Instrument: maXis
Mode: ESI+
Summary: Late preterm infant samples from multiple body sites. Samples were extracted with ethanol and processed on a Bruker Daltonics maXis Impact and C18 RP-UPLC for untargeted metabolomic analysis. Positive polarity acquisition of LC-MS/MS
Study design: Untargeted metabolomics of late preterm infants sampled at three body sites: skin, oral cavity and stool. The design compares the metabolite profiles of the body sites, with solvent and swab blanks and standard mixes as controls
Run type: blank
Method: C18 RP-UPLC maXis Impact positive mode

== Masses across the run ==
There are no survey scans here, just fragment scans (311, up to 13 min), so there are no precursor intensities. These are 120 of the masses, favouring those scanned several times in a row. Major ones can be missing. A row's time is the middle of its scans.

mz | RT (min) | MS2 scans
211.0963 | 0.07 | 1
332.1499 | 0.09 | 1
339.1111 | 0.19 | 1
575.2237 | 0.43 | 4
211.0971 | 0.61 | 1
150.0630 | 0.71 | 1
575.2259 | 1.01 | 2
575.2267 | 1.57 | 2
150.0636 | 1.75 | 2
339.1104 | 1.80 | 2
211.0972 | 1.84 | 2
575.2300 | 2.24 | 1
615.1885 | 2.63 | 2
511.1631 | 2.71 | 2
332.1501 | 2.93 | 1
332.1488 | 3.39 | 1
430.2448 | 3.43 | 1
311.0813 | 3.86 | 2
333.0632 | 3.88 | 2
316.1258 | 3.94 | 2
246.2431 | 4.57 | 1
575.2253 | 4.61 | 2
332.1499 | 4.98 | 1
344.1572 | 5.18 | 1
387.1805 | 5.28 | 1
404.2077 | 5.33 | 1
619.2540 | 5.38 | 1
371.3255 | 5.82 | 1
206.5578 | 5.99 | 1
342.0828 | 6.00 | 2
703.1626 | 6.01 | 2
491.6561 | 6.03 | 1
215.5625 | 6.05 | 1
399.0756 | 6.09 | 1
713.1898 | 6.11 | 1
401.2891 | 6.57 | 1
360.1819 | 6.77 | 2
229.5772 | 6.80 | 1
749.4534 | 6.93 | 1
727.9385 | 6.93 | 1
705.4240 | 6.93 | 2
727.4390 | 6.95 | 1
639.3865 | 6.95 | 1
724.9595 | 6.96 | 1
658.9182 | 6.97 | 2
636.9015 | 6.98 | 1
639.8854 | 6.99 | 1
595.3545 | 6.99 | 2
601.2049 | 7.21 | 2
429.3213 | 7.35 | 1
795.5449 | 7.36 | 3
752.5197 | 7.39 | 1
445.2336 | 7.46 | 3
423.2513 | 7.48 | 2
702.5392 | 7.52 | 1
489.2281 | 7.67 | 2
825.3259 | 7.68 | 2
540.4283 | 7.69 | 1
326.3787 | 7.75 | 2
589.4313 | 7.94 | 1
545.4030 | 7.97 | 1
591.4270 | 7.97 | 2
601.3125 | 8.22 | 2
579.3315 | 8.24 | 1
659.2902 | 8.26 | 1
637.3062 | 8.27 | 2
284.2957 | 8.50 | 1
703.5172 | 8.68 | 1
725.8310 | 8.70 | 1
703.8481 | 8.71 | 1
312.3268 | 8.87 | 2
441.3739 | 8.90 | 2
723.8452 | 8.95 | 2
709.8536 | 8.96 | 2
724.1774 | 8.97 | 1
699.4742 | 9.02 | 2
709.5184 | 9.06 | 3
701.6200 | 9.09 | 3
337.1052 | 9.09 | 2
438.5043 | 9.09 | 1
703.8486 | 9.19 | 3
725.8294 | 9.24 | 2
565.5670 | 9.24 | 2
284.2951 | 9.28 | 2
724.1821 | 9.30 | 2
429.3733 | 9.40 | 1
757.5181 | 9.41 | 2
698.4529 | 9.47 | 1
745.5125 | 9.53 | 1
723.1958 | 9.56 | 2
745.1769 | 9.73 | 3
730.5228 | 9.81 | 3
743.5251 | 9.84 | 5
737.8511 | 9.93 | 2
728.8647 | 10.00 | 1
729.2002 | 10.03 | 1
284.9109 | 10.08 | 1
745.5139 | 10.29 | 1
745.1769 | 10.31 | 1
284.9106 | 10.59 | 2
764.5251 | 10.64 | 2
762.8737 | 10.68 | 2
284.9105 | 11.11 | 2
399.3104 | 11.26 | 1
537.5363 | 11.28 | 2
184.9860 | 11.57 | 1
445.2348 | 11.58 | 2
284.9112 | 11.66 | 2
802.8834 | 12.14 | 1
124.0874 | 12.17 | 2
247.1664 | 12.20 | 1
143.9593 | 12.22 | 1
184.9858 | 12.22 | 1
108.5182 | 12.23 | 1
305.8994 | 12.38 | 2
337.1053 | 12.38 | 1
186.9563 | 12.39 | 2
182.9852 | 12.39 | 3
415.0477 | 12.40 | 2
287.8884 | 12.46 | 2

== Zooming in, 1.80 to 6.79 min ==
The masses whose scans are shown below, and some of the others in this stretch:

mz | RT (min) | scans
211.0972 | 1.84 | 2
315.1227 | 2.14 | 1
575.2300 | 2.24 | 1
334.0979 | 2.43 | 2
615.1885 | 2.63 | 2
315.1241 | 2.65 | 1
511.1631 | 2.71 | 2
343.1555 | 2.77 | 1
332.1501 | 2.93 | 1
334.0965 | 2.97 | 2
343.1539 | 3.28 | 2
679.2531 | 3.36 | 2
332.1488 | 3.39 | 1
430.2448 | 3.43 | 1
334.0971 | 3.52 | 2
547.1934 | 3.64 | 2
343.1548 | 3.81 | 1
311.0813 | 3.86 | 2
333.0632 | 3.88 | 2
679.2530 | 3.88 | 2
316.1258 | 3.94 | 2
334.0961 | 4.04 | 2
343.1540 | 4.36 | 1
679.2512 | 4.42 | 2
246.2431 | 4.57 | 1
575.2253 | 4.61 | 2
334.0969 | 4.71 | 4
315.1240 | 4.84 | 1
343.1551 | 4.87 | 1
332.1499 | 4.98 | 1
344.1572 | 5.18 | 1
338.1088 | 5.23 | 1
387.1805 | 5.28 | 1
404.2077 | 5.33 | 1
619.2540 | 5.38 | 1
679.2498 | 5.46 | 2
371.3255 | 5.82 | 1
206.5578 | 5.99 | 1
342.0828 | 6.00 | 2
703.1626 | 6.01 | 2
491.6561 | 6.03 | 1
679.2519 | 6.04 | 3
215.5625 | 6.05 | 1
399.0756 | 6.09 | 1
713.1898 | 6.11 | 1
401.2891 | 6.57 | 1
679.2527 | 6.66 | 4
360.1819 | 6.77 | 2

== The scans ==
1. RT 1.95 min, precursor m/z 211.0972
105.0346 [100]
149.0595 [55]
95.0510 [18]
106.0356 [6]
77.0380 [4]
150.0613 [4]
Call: Likely 2-(2-Hydroxyethoxy)ethyl benzoate, O=C(OCCOCCO)c1ccccc1 (C11H14O4, [M+H]+). Class: Benzene and substituted derivatives.
Structure candidates for C11H14O4 [M+H]+, most likely first:
- 2-(2-Hydroxyethoxy)ethyl benzoate, O=C(OCCOCCO)c1ccccc1: 0.75
- other: 0.25
Peaks:
- 77.0380 = C6H5+ phenyl
- 95.0510 = C6H7O+
- 105.0346 = C7H5O+ benzoyl
- 149.0595 = C9H9O2+ (C2H6O2 lost)

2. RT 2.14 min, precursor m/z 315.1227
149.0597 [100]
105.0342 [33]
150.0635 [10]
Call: Tentatively Diethylene glycol dibenzoate, O=C(OCCOCCOC(=O)c1ccccc1)c1ccccc1 (C18H18O5, [M+H]+).
Structure candidates for C18H18O5 [M+H]+, most likely first:
- Diethylene glycol dibenzoate, O=C(OCCOCCOC(=O)c1ccccc1)c1ccccc1: 0.56
- other: 0.44
Peaks:
- 105.0342 = C7H5O+
- 149.0597 = C9H9O2+

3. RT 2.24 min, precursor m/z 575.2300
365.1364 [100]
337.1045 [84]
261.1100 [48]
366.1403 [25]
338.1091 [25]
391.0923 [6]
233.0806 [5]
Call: Ion C31H36NaO9+, likely [M+Na]+ of C31H36O9; structure open.

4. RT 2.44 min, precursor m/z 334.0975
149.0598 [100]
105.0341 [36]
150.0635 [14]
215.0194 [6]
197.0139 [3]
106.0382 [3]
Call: Formula: undetermined. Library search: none.

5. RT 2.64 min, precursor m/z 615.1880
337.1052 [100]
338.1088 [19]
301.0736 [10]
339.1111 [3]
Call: Tentative composition C26H40NaO11S2+. Another ion of the same compound would help confirm this.

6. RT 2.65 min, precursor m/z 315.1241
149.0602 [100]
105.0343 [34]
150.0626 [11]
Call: [M+H]+ of C18H18O5; probably Diethylene glycol dibenzoate, O=C(OCCOCCOC(=O)c1ccccc1)c1ccccc1 or a near isomer.
Structure candidates for C18H18O5 [M+H]+, most likely first:
- Diethylene glycol dibenzoate, O=C(OCCOCCOC(=O)c1ccccc1)c1ccccc1: 0.48
- other: 0.52
Peaks:
- 105.0343 = C7H5O+
- 149.0602 = C9H9O2+

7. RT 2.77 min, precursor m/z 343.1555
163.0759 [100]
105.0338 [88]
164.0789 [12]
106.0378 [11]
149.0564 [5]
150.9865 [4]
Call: Tentatively Di(propylene glycol) dibenzoate, CC(COCC(C)OC(=O)c1ccccc1)OC(=O)c1ccccc1 (C20H22O5, [M+H]+). Class: Benzene and substituted derivatives.
Structure candidates for C20H22O5 [M+H]+, most likely first:
- Di(propylene glycol) dibenzoate, CC(COCC(C)OC(=O)c1ccccc1)OC(=O)c1ccccc1: 0.61
- 2-(2-benzoyloxypropoxy)propyl benzoate, CC(COC(=O)c1ccccc1)OCC(C)OC(=O)c1ccccc1: 0.11
- 3-(3-benzoyloxypropoxy)propyl benzoate, O=C(OCCCOCCCOC(=O)c1ccccc1)c1ccccc1: 0.10
- 2-(1-benzoyloxypropan-2-yloxy)propyl benzoate, CC(COC(=O)c1ccccc1)OC(C)COC(=O)c1ccccc1: 0.09
- other: 0.09
Peaks:
- 105.0338 = C7H5O+
- 163.0759 = C10H11O2+

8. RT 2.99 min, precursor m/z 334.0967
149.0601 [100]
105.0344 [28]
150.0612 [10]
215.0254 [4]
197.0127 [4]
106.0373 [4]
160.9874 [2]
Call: Formula: undetermined. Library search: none.

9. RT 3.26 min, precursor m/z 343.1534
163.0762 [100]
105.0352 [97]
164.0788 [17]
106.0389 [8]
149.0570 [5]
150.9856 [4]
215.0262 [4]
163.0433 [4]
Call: Tentatively Di(propylene glycol) dibenzoate, CC(COCC(C)OC(=O)c1ccccc1)OC(=O)c1ccccc1 (C20H22O5, [M+H]+).
Structure candidates for C20H22O5 [M+H]+, most likely first:
- Di(propylene glycol) dibenzoate, CC(COCC(C)OC(=O)c1ccccc1)OC(=O)c1ccccc1: 0.61
- 2-(2-benzoyloxypropoxy)propyl benzoate, CC(COC(=O)c1ccccc1)OCC(C)OC(=O)c1ccccc1: 0.11
- 3-(3-benzoyloxypropoxy)propyl benzoate, O=C(OCCCOCCCOC(=O)c1ccccc1)c1ccccc1: 0.10
- 2-(1-benzoyloxypropan-2-yloxy)propyl benzoate, CC(COC(=O)c1ccccc1)OC(C)COC(=O)c1ccccc1: 0.09
- other: 0.09
Peaks:
- 105.0352 = C7H5O+
- 163.0762 = C10H11O2+

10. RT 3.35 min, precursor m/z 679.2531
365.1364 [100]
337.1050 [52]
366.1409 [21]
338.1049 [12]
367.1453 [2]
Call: Tentative composition C38H40NaO10+. Another ion of the same compound would help confirm this.

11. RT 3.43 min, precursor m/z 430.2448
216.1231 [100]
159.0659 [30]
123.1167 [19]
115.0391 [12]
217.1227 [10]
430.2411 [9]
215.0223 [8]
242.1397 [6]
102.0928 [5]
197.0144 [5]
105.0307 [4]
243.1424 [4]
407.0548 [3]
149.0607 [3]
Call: Likely COC(=O)CCC(=O)OCCN1C(C)(C)CC(OC(=O)CCC(=O)OC)CC1(C)C (C21H35NO8, [M+H]+). Class: Carboxylic acids and derivatives.
Structure candidates for C21H35NO8 [M+H]+, most likely first:
- COC(=O)CCC(=O)OCCN1C(C)(C)CC(OC(=O)CCC(=O)OC)CC1(C)C: 0.77
- other: 0.23
Peaks:
- 102.0928 = C5H12NO+
- 115.0391 = C5H7O3+
- 123.1167 = C9H15+
- 159.0659 = C7H11O4+
- 216.1231 = C10H18NO4+
- 217.1227 = C14H17O2+
- 242.1397 = C12H20NO4+
- 430.2411 = C21H36NO8+ precursor

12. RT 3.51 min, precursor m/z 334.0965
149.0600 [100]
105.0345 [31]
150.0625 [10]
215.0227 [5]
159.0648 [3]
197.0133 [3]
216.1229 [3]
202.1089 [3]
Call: Formula: undetermined. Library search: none.

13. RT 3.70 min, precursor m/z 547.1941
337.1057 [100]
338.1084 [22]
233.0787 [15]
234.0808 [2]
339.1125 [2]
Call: Candidate ion formulas, none certain: C26H31N2O11+ 0.09. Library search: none.

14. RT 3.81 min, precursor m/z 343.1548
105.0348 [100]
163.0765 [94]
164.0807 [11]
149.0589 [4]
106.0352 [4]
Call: Tentatively Di(propylene glycol) dibenzoate, CC(COCC(C)OC(=O)c1ccccc1)OC(=O)c1ccccc1 (C20H22O5, [M+H]+).
Structure candidates for C20H22O5 [M+H]+, most likely first:
- Di(propylene glycol) dibenzoate, CC(COCC(C)OC(=O)c1ccccc1)OC(=O)c1ccccc1: 0.61
- 2-(2-benzoyloxypropoxy)propyl benzoate, CC(COC(=O)c1ccccc1)OCC(C)OC(=O)c1ccccc1: 0.11
- 3-(3-benzoyloxypropoxy)propyl benzoate, O=C(OCCCOCCCOC(=O)c1ccccc1)c1ccccc1: 0.10
- 2-(1-benzoyloxypropan-2-yloxy)propyl benzoate, CC(COC(=O)c1ccccc1)OC(C)COC(=O)c1ccccc1: 0.09
- other: 0.09
Peaks:
- 105.0348 = C7H5O+
- 149.0589 = C9H9O2+
- 163.0765 = C10H11O2+

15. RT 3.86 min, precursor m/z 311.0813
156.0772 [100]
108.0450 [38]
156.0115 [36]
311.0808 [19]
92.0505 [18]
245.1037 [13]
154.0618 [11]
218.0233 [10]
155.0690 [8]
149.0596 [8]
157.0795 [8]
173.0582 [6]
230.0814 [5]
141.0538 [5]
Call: Likely Sulfadimethoxine, COc1cc(NS(=O)(=O)c2ccc(N)cc2)nc(OC)n1 (C12H14N4O4S, [M+H]+).
Structure candidates for C12H14N4O4S [M+H]+, most likely first:
- Sulfadimethoxine, COc1cc(NS(=O)(=O)c2ccc(N)cc2)nc(OC)n1: 0.79
- sulphamoprine, COc1cc(OC)nc(NS(=O)(=O)c2ccc(N)cc2)n1: 0.09
- Sulfadoxine, COc1ncnc(NS(=O)(=O)c2ccc(N)cc2)c1OC: 0.05
- other: 0.07
Peaks:
- 92.0505 = C6H6N+
- 108.0450 = C6H6NO+
- 141.0538 = C7H9O3+
- 149.0596 = C9H9O2+
- 154.0618 = C6H8N3O2+
- 156.0115 = C6H6NO2S+
- 156.0772 = C6H10N3O2+
- 218.0233 = C6H8N3O4S+ (C6H7N lost)
- 245.1037 = C12H13N4O2+ (H2O2S lost)
- 311.0808 = C12H15N4O4S+ precursor

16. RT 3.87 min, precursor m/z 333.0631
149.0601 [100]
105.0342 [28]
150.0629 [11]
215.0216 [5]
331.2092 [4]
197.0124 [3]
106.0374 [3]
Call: Appears at about the same time as scan 15, and together they fit one molecule, C12H14N4O4S, as [M+H]+ there and [M+Na]+ here. Likely Sulfadimethoxine, COc1cc(NS(=O)(=O)c2ccc(N)cc2)nc(OC)n1 (C12H14N4O4S, [M+Na]+). Class: Benzene and substituted derivatives. Another ion of the same compound would help confirm this.
Peaks:
- 105.0342 = C7H5O+
- 149.0601 = C9H9O2+

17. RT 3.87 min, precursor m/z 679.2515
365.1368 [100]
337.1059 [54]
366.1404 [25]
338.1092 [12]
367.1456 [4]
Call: Candidate ion formulas, none certain: C40H39O10+ 0.13. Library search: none.

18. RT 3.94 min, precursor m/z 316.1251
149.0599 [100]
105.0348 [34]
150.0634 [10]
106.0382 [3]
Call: Tentatively Diethylene glycol dibenzoate, O=C(OCCOCCOC(=O)c1ccccc1)c1ccccc1 (C18H18O5, [M+H]+). What was isolated is the M+1 isotope of that ion.

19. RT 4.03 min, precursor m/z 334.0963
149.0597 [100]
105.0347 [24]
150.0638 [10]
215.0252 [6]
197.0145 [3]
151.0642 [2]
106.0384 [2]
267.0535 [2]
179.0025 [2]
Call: Candidate ion formulas, none certain: C15H17N3O4P+ 0.09. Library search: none.

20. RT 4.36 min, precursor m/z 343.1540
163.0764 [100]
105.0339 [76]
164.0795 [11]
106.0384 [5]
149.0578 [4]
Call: Tentatively Di(propylene glycol) dibenzoate, CC(COCC(C)OC(=O)c1ccccc1)OC(=O)c1ccccc1 (C20H22O5, [M+H]+).
Structure candidates for C20H22O5 [M+H]+, most likely first:
- Di(propylene glycol) dibenzoate, CC(COCC(C)OC(=O)c1ccccc1)OC(=O)c1ccccc1: 0.61
- 2-(2-benzoyloxypropoxy)propyl benzoate, CC(COC(=O)c1ccccc1)OCC(C)OC(=O)c1ccccc1: 0.11
- 3-(3-benzoyloxypropoxy)propyl benzoate, O=C(OCCCOCCCOC(=O)c1ccccc1)c1ccccc1: 0.10
- 2-(1-benzoyloxypropan-2-yloxy)propyl benzoate, CC(COC(=O)c1ccccc1)OC(C)COC(=O)c1ccccc1: 0.09
- other: 0.09
Peaks:
- 105.0339 = C7H5O+
- 163.0764 = C10H11O2+

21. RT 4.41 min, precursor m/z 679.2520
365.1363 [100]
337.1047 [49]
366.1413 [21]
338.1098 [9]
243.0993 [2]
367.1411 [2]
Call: Candidate ion formulas, none certain: C40H39O10+ 0.17. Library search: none.

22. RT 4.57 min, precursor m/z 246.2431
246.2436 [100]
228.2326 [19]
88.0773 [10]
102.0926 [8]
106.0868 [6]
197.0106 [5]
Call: Ion C14H32NO2+, likely [M+H]+ of C14H31NO2; structure open.
Structure candidates, most likely first:
- 2-[decyl(2-hydroxyethyl)amino]ethanol, CCCCCCCCCCN(CCO)CCO as [M+H]+: 0.37
- Myristic acid, CCCCCCCCCCCCCC(=O)O as [M+NH4]+: 0.11
- other: 0.52
Peaks:
- 88.0773 = C4H10NO+
- 102.0926 = C5H12NO+
- 106.0868 = C4H12NO2+
- 228.2326 = C14H30NO+ (H2O lost)
- 246.2436 = C14H32NO2+ precursor

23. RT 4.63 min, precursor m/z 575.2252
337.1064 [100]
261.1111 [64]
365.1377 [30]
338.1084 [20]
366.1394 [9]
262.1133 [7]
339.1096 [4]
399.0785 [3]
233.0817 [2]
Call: Tentative composition C31H36NaO9+.

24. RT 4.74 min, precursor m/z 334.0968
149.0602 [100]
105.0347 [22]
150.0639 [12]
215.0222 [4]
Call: Formula: undetermined. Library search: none.

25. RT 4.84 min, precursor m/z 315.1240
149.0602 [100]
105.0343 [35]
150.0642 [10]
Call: Tentatively Diethylene glycol dibenzoate, O=C(OCCOCCOC(=O)c1ccccc1)c1ccccc1 (C18H18O5, [M+H]+).
Structure candidates for C18H18O5 [M+H]+, most likely first:
- Diethylene glycol dibenzoate, O=C(OCCOCCOC(=O)c1ccccc1)c1ccccc1: 0.56
- other: 0.44
Peaks:
- 105.0343 = C7H5O+
- 149.0602 = C9H9O2+

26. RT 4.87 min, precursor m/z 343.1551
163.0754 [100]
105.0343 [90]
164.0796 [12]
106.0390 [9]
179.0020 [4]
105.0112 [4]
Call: Tentatively Di(propylene glycol) dibenzoate, CC(COCC(C)OC(=O)c1ccccc1)OC(=O)c1ccccc1 (C20H22O5, [M+H]+). Class: Benzene and substituted derivatives.
Structure candidates for C20H22O5 [M+H]+, most likely first:
- Di(propylene glycol) dibenzoate, CC(COCC(C)OC(=O)c1ccccc1)OC(=O)c1ccccc1: 0.61
- 2-(2-benzoyloxypropoxy)propyl benzoate, CC(COC(=O)c1ccccc1)OCC(C)OC(=O)c1ccccc1: 0.11
- 3-(3-benzoyloxypropoxy)propyl benzoate, O=C(OCCCOCCCOC(=O)c1ccccc1)c1ccccc1: 0.10
- 2-(1-benzoyloxypropan-2-yloxy)propyl benzoate, CC(COC(=O)c1ccccc1)OC(C)COC(=O)c1ccccc1: 0.09
- other: 0.09
Peaks:
- 105.0343 = C7H5O+
- 163.0754 = C10H11O2+

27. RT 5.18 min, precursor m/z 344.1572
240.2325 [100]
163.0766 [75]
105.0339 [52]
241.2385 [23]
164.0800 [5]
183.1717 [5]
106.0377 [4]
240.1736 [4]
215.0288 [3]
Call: Tentative composition C20H23O5+. What was isolated is the M+1 isotope of that ion.

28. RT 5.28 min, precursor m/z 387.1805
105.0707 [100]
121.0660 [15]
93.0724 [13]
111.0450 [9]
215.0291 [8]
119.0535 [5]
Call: Tentatively Cc1ccc(C2OC3COC(c4ccc(C)cc4)OC3C(C(O)CO)O2)cc1 (C22H26O6, [M+H]+).
Structure candidates for C22H26O6 [M+H]+, most likely first:
- Cc1ccc(C2OC3COC(c4ccc(C)cc4)OC3C(C(O)CO)O2)cc1: 0.65
- Cc1ccccc1C1OC2COC(c3ccccc3C)OC2C(C(O)CO)O1: 0.03
- other: 0.32
Peaks:
- 105.0707 = C8H9+
- 111.0450 = C6H7O2+
- 121.0660 = C8H9O+

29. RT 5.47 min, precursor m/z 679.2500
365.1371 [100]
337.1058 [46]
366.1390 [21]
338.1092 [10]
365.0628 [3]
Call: Candidate ion formulas, none certain: C29H43O18+ 0.10. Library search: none.

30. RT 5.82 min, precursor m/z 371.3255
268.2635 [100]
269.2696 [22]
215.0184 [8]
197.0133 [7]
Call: Tentative composition C21H43N2O3+. This scan alone may not settle the call.
Peaks:
- 268.2635 = C17H34NO+

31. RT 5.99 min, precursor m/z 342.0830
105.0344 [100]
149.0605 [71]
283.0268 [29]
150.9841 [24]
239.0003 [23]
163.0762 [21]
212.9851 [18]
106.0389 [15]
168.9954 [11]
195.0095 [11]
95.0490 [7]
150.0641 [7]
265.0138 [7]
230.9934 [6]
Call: Reads as calcium adduct ion (CaC17H19N2OCl+).

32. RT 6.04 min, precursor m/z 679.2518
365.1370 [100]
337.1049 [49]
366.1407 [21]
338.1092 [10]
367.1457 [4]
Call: Candidate ion formulas, none certain: C40H39O10+ 0.16. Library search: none.

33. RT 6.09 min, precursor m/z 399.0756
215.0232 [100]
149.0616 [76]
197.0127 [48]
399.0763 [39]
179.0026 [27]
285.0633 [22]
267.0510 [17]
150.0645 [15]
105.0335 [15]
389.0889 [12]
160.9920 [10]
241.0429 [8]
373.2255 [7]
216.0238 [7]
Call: Candidate ion formulas, none certain: C18H15N4O5S+ 0.10. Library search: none.

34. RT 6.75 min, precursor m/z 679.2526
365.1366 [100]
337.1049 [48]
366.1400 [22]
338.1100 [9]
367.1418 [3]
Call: Candidate ion formulas, none certain: C40H39O10+ 0.19. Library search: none.

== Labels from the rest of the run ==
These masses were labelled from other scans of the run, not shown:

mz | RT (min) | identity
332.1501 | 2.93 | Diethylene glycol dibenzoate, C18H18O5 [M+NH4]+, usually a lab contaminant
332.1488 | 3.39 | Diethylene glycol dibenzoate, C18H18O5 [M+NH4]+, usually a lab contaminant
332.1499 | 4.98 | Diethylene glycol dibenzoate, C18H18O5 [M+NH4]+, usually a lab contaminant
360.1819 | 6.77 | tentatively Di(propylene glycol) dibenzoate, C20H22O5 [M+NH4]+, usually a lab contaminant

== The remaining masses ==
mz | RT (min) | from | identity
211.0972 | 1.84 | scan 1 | likely 2-(2-Hydroxyethoxy)ethyl benzoate, C11H14O4 [M+H]+, usually a lab contaminant
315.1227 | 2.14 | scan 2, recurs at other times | tentatively Diethylene glycol dibenzoate, C18H18O5 [M+H]+, usually a lab contaminant (perhaps background, or a peak's tail)
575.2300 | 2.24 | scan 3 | probably C31H36O9 [M+Na]+
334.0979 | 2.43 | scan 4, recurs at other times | unknown (perhaps background, or a peak's tail)
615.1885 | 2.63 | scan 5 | tentatively C26H40NaO11S2+
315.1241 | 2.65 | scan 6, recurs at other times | likely Diethylene glycol dibenzoate or an isomer, C18H18O5 [M+H]+, usually a lab contaminant (perhaps background, or a peak's tail)
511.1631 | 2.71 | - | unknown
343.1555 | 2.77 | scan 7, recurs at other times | tentatively Di(propylene glycol) dibenzoate, C20H22O5 [M+H]+, usually a lab contaminant (perhaps background, or a peak's tail)
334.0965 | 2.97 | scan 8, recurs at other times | unknown (perhaps background, or a peak's tail)
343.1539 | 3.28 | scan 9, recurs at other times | tentatively Di(propylene glycol) dibenzoate, C20H22O5 [M+H]+, usually a lab contaminant (perhaps background, or a peak's tail)
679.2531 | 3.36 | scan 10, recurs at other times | tentatively C38H40NaO10+ (perhaps background, or a peak's tail)
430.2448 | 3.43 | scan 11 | likely COC(=O)CCC(=O)OCCN1C(C)(C)CC(OC(=O)CCC(=O)OC)CC1(C)C, C21H35NO8 [M+H]+, usually a lab contaminant
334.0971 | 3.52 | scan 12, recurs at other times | unknown (perhaps background, or a peak's tail)
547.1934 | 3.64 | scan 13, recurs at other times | unknown (perhaps background, or a peak's tail)
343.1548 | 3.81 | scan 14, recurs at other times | tentatively Di(propylene glycol) dibenzoate, C20H22O5 [M+H]+, usually a lab contaminant (perhaps background, or a peak's tail)
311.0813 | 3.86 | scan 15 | likely Sulfadimethoxine, C12H14N4O4S [M+H]+, often an added standard
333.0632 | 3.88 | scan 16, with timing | probably [M+Na]+ of the molecule that gives 311.0813 (likely Sulfadimethoxine), often an added standard
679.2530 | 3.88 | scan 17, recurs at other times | unknown (perhaps background, or a peak's tail)
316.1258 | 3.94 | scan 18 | perhaps an isotope peak of C18H19O5+
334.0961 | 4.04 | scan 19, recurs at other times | unknown (perhaps background, or a peak's tail)
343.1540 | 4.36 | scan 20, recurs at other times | tentatively Di(propylene glycol) dibenzoate, C20H22O5 [M+H]+, usually a lab contaminant (perhaps background, or a peak's tail)
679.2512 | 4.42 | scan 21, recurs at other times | unknown (perhaps background, or a peak's tail)
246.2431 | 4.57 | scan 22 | probably C14H31NO2 [M+H]+
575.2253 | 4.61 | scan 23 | tentatively C31H36NaO9+
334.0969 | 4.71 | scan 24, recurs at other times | unknown (perhaps background, or a peak's tail)
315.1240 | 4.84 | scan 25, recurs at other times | tentatively Diethylene glycol dibenzoate, C18H18O5 [M+H]+, usually a lab contaminant (perhaps background, or a peak's tail)
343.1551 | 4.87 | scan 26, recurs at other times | tentatively Di(propylene glycol) dibenzoate, C20H22O5 [M+H]+, usually a lab contaminant (perhaps background, or a peak's tail)
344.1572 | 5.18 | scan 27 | perhaps an isotope peak of C20H23O5+
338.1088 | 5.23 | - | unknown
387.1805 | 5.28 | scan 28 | tentatively Cc1ccc(C2OC3COC(c4ccc(C)cc4)OC3C(C(O)CO)O2)cc1, C22H26O6 [M+H]+
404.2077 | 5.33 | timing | probably [M+NH4]+ of the molecule that gives 387.1805 (C22H26O6)
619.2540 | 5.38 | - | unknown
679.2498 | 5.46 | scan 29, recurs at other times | unknown (perhaps background, or a peak's tail)
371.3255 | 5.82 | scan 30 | tentatively C21H43N2O3+
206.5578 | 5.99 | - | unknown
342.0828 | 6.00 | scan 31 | probably a calcium adduct ion
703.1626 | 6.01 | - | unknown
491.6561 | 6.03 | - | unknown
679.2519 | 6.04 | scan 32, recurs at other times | unknown (perhaps background, or a peak's tail)
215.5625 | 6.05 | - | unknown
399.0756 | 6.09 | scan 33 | unknown
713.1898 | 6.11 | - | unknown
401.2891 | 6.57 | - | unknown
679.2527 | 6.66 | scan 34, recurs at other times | unknown (perhaps background, or a peak's tail)

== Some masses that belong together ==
- At 3.86 min, 2 masses probably come from one molecule, likely Sulfadimethoxine (C12H14N4O4S), often an added standard: 311.0813 [M+H]+ and 333.0632 [M+Na]+.
- At 5.28 min, 2 masses probably come from one molecule, tentatively Cc1ccc(C2OC3COC(c4ccc(C)cc4)OC3C(C(O)CO)O2)cc1 (C22H26O6): 387.1805 [M+H]+ and 404.2077 [M+NH4]+.